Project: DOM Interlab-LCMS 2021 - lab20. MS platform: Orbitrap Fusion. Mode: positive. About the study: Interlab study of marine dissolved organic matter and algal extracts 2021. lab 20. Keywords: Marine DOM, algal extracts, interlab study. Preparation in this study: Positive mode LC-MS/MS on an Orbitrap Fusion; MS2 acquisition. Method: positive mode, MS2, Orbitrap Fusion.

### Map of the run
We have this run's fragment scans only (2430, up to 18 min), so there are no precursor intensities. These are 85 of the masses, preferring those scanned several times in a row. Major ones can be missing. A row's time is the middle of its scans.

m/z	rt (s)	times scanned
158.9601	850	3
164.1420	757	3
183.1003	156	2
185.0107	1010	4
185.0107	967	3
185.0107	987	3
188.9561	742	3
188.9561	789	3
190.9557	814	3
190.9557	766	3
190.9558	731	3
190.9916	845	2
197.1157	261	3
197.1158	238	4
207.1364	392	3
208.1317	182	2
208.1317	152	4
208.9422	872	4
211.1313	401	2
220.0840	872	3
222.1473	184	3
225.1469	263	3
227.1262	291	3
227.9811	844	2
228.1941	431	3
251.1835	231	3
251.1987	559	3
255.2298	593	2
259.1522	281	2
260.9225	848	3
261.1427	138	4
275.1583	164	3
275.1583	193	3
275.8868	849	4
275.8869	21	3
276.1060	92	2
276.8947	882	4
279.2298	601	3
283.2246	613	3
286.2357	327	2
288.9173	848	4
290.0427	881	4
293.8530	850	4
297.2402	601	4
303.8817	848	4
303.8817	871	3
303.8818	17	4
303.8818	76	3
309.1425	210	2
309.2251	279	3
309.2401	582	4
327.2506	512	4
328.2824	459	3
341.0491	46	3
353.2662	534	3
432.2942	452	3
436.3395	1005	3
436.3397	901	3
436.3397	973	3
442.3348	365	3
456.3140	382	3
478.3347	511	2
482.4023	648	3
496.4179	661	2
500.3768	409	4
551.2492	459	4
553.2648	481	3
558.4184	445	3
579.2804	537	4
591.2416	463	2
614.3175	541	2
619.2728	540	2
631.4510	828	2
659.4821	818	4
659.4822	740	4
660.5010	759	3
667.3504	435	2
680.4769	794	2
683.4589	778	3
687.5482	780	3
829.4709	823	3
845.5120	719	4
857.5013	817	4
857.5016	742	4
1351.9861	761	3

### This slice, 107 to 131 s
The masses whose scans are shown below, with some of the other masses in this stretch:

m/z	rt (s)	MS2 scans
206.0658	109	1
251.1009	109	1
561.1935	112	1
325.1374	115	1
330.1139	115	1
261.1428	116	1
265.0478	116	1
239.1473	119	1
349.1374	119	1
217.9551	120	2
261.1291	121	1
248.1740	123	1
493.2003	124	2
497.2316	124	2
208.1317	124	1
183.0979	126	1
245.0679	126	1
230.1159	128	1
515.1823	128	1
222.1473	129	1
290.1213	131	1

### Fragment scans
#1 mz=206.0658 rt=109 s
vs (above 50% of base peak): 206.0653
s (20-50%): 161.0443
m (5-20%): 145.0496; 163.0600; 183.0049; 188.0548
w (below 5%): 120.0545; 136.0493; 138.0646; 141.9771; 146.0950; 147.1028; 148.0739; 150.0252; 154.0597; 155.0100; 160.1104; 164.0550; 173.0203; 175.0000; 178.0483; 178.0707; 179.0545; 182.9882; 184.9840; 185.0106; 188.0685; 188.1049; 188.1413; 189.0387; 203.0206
Likely formula C8H7N5O2 ([M+H]+, ion C8H8N5O2+). Likely class: Pteridines and derivatives.
Annotated peaks:
120.0545 C6H6N3+ loss of C2H2N2O2
136.0493 C6H6N3O+ loss of C2H2N2O
138.0646 C6H8N3O+ loss of C2N2O
145.0496 C7H5N4+ loss of CH3NO2
161.0443 C7H5N4O+ loss of CH3NO
163.0600 C7H7N4O+ loss of HNCO
164.0550 C6H6N5O+ loss of C2H2O
178.0707 C7H8N5O+ loss of CO
179.0545 C7H7N4O2+ loss of HCN
188.0548 C8H6N5O+ loss of H2O
189.0387 C8H5N4O2+ loss of NH3
206.0653 C8H8N5O2+ (precursor)
Chance of each structure for C8H7N5O2 [M+H]+:
6-acetyl-2-amino-3H-pteridin-4-one, CC(=O)c1cnc2nc(N)[nH]c(=O)c2n1 0.28
7-acetyl-2-amino-3H-pteridin-4-one, CC(=O)c1cnc2c(=O)[nH]c(N)nc2n1 0.11
fpreQ1, NC1=NC(=O)C2=C(CNC=O)C=NC2=N1 0.11
none of these 0.50

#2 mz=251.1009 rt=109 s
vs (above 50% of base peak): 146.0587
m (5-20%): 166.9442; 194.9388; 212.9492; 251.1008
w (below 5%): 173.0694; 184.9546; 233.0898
Best ion formula, uncertain: C12H15N2O4+.
Annotated peaks:
146.0587 C9H8NO+
233.0898 C12H13N2O3+ loss of H2O
251.1008 C12H15N2O4+ (precursor)

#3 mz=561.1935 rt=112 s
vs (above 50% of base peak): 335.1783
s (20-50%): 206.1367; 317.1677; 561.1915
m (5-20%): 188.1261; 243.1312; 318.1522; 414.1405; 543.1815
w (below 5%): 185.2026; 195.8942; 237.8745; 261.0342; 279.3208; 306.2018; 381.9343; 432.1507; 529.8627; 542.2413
Best ion formula, uncertain: C20H37N2O14S+.
Annotated peaks:
188.1261 C9H18NO3+
206.1367 C9H20NO4+
243.1312 C11H19N2O4+
261.0342 C17H9OS+
317.1677 C14H25N2O6+
318.1522 C14H24NO7+
335.1783 C14H27N2O7+
432.1507 C15H30NO11S+
543.1815 C20H35N2O13S+ loss of H2O
561.1915 C20H37N2O14S+ (precursor)

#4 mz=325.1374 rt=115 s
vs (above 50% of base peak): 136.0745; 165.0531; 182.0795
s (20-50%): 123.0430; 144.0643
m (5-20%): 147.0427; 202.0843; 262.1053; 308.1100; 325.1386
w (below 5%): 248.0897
Level 3: related to the [M+H]+ ion of Glutamyltyrosine, NC(CCC(O)=NC(Cc1ccc(O)cc1)C(=O)O)C(=O)O, with +CH2 (+14.0157 Da). Ion C15H21N2O6+, neutral C15H20N2O6. Suggests one more CH2 (methylated form or homolog). Treat the relationship as a lead only.
Annotated peaks:
123.0430 C7H7O2+
136.0745 C8H10NO+
144.0643 C6H10NO3+
147.0427 C9H7O2+
165.0531 C9H9O3+
182.0795 C9H12NO3+
202.0843 C12H12NO2+
248.0897 C13H14NO4+ loss of C2H7NO2
262.1053 C14H16NO4+ loss of CH5NO2
308.1100 C15H18NO6+ loss of NH3
325.1386 C15H21N2O6+ (precursor)

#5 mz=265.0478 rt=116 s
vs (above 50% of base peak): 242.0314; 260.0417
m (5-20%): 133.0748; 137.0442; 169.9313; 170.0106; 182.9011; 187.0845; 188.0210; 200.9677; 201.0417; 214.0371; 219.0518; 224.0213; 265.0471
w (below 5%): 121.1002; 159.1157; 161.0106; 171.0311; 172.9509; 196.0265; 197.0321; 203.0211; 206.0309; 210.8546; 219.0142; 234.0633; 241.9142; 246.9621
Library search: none. No formula scored well. Fragments with one fitting formula: 137.0442 C5H5N4O+, 133.0748 C8H9N2+.

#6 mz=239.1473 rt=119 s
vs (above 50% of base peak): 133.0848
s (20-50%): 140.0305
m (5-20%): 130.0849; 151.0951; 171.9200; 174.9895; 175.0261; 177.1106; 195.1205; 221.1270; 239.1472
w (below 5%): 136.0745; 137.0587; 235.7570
[M+H]+ of C10H22O6, probably pentaethylene glycol, OCCOCCOCCOCCOCCO. Likely class: Organooxygen compounds.
Annotated peaks:
133.0848 C6H13O3+
137.0587 C8H9O2+
151.0951 C6H15O4+ loss of C4H8O2
177.1106 C8H17O4+ loss of C2H6O2
195.1205 C8H19O5+ loss of C2H4O
239.1472 C10H23O6+ (precursor)
Chance of each structure for C10H22O6 [M+H]+:
pentaethylene glycol, OCCOCCOCCOCCOCCO 0.88
none of these 0.12

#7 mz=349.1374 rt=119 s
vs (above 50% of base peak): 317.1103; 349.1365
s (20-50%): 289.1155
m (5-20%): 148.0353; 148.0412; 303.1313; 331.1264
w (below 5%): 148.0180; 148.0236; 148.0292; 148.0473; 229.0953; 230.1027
Likely formula C17H20N2O6 ([M+H]+, ion C17H21N2O6+).
Annotated peaks:
148.0236 C4H6NO5+
229.0953 C13H13N2O2+
289.1155 C15H17N2O4+ loss of C2H4O2
303.1313 C16H19N2O4+ loss of CH2O2
317.1103 C16H17N2O5+ loss of CH4O
331.1264 C17H19N2O5+ loss of H2O
349.1365 C17H21N2O6+ (precursor)

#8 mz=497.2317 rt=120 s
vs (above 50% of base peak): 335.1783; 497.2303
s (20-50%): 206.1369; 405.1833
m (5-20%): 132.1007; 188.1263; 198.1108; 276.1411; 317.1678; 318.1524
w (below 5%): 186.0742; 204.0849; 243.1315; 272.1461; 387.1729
Likely formula C20H36N2O12 ([M+H]+, ion C20H37N2O12+).
Annotated peaks:
132.1007 C6H14NO2+
188.1263 C9H18NO3+
198.1108 C10H16NO3+
206.1369 C9H20NO4+
243.1315 C11H19N2O4+
272.1461 C13H22NO5+
276.1411 C12H22NO6+
317.1678 C14H25N2O6+
318.1524 C14H24NO7+
335.1783 C14H27N2O7+
405.1833 C17H29N2O9+ loss of C3H8O3
497.2303 C20H37N2O12+ (precursor)

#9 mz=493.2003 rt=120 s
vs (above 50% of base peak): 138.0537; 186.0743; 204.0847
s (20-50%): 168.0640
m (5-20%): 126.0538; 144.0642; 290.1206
Likely formula C20H32N2O12 ([M+H]+, ion C20H33N2O12+). Likely class: Organooxygen compounds.
Annotated peaks:
126.0538 C6H8NO2+
138.0537 C7H8NO2+
144.0642 C6H10NO3+
168.0640 C8H10NO3+
186.0743 C8H12NO4+
204.0847 C8H14NO5+
290.1206 C12H20NO7+

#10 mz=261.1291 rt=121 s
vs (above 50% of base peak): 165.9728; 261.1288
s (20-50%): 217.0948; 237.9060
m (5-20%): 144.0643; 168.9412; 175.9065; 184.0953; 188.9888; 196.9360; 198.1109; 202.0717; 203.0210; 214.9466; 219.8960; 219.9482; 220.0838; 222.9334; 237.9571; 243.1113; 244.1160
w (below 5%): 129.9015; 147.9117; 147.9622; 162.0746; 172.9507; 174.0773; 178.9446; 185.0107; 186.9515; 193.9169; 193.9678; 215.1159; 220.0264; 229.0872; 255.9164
Appears at about the same time as scan 6, and the two masses fit one molecule, C10H22O6, as [M+H]+ there and [M+Na]+ here. That would make the ion C10H22NaO6+.

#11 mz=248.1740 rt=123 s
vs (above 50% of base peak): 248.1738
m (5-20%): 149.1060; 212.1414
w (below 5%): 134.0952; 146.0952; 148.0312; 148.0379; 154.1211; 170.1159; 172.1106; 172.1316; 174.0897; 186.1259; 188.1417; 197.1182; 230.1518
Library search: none. No formula scored well. Fragments with one fitting formula: 172.1106 C12H14N+, 149.1060 C9H13N2+.

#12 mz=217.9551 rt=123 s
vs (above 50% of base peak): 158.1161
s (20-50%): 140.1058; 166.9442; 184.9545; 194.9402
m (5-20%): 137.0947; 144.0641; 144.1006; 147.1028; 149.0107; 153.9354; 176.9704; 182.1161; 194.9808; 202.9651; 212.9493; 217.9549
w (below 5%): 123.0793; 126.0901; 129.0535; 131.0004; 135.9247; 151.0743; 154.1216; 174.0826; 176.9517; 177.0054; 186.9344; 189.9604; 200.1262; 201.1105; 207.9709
Reads as inorganic or metal-containing ion. A better scan would help confirm this.

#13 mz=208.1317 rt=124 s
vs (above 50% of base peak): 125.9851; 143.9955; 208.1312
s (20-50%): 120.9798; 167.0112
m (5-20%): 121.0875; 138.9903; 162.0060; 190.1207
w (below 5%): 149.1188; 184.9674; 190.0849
Ion formula C12H18NO2+; adduct and structure open. A better scan would help confirm this. Much of the strong signal is not assigned to this ion.

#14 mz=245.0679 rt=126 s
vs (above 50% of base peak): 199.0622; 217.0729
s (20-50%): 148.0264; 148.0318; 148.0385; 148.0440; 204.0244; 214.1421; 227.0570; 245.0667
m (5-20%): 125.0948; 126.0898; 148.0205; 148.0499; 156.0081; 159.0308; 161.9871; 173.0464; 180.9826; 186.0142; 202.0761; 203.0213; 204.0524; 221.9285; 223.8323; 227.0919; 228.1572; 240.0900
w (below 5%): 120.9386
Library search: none. No formula scored well. Neutral losses: H2O to 227.0570, CO to 217.0729, C3H6 to 203.0213, CH2O2 to 199.0622. Fragments with one fitting formula: 126.0898 C7H12NO+, 125.0948 C8H13O+.

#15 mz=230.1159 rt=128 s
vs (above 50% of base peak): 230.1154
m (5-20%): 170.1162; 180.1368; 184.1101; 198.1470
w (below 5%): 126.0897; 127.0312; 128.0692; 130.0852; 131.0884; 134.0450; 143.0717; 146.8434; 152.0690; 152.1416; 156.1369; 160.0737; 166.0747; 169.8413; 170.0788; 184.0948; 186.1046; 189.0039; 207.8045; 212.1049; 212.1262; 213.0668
Ion formula C14H16NO2+; adduct and structure open.

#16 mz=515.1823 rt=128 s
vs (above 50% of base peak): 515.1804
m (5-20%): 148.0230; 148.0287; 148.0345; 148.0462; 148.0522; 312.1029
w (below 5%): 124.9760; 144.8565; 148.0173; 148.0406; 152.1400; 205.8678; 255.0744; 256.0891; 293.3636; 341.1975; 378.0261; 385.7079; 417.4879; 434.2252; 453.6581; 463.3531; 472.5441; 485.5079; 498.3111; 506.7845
Elutes with scan 9, and the two masses fit one molecule, C20H32N2O12, as [M+H]+ there and [M+Na]+ here. That would make the ion C20H32N2NaO12+.
Annotated peaks:
148.0230 C4H6NO5+
152.1400 C8H19NNa+
255.0744 C14H11N2O3+
312.1029 C12H19NNaO7+
515.1804 C20H32N2NaO12+ (precursor)

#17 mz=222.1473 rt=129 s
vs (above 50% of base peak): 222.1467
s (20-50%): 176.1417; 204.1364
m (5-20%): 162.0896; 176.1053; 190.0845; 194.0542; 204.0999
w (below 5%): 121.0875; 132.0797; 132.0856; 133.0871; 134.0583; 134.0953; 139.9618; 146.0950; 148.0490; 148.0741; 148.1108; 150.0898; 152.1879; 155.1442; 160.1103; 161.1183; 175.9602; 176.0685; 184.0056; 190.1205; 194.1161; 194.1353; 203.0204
Ion formula C13H20NO2+; adduct and structure open.
Annotated peaks:
132.0797 C9H10N+ loss of C4H10O2
134.0583 C8H8NO+ loss of C5H12O
134.0953 C9H12N+ loss of C4H8O2
146.0950 C10H12N+ loss of C3H8O2
148.0741 C9H10NO+ loss of C4H10O
148.1108 C10H14N+ loss of C3H6O2
150.0898 C9H12NO+ loss of C4H8O
160.1103 C11H14N+ loss of C2H6O2
161.1183 C11H15N+•
162.0896 C10H12NO+ loss of C3H8O
176.1053 C11H14NO+ loss of C2H6O
176.1417 C12H18N+ loss of CH2O2
190.1205 C12H16NO+ loss of CH4O
194.1161 C11H16NO2+ loss of C2H4
204.1364 C13H18NO+ loss of H2O
222.1467 C13H20NO2+ (precursor)

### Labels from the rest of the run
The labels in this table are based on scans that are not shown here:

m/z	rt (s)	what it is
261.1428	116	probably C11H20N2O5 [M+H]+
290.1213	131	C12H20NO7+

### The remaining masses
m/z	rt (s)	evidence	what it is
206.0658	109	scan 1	probably C8H7N5O2 [M+H]+
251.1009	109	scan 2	tentatively C12H15N2O4+
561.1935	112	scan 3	tentatively C20H37N2O14S+
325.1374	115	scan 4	probably C15H20N2O6 [M+H]+
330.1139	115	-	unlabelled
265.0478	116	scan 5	unlabelled
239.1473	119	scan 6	likely pentaethylene glycol, C10H22O6 [M+H]+, usually a lab contaminant
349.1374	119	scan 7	probably C17H20N2O6 [M+H]+
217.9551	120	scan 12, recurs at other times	probably an inorganic or metal-containing ion (perhaps background, or a peak's tail)
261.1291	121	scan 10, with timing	probably [M+Na]+ of the molecule that gives 239.1473 (likely pentaethylene glycol), usually a lab contaminant
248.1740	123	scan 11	unlabelled
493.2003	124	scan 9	probably C20H32N2O12 [M+H]+
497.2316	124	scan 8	probably C20H36N2O12 [M+H]+
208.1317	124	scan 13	probably C12H18NO2+ (the spectrum may be mixed)
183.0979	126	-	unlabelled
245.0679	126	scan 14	unlabelled
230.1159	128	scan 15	probably C14H16NO2+
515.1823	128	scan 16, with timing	probably [M+Na]+ of the molecule that gives 493.2003 (C20H32N2O12)
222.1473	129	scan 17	C13H20NO2+

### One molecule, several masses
- At 119 s, 2 masses probably come from one molecule, likely pentaethylene glycol (C10H22O6), usually a lab contaminant: 239.1473 [M+H]+ and 261.1291 [M+Na]+.
- At 124 s, 2 masses probably come from one molecule, C20H32N2O12: 493.2003 [M+H]+ and 515.1823 [M+Na]+.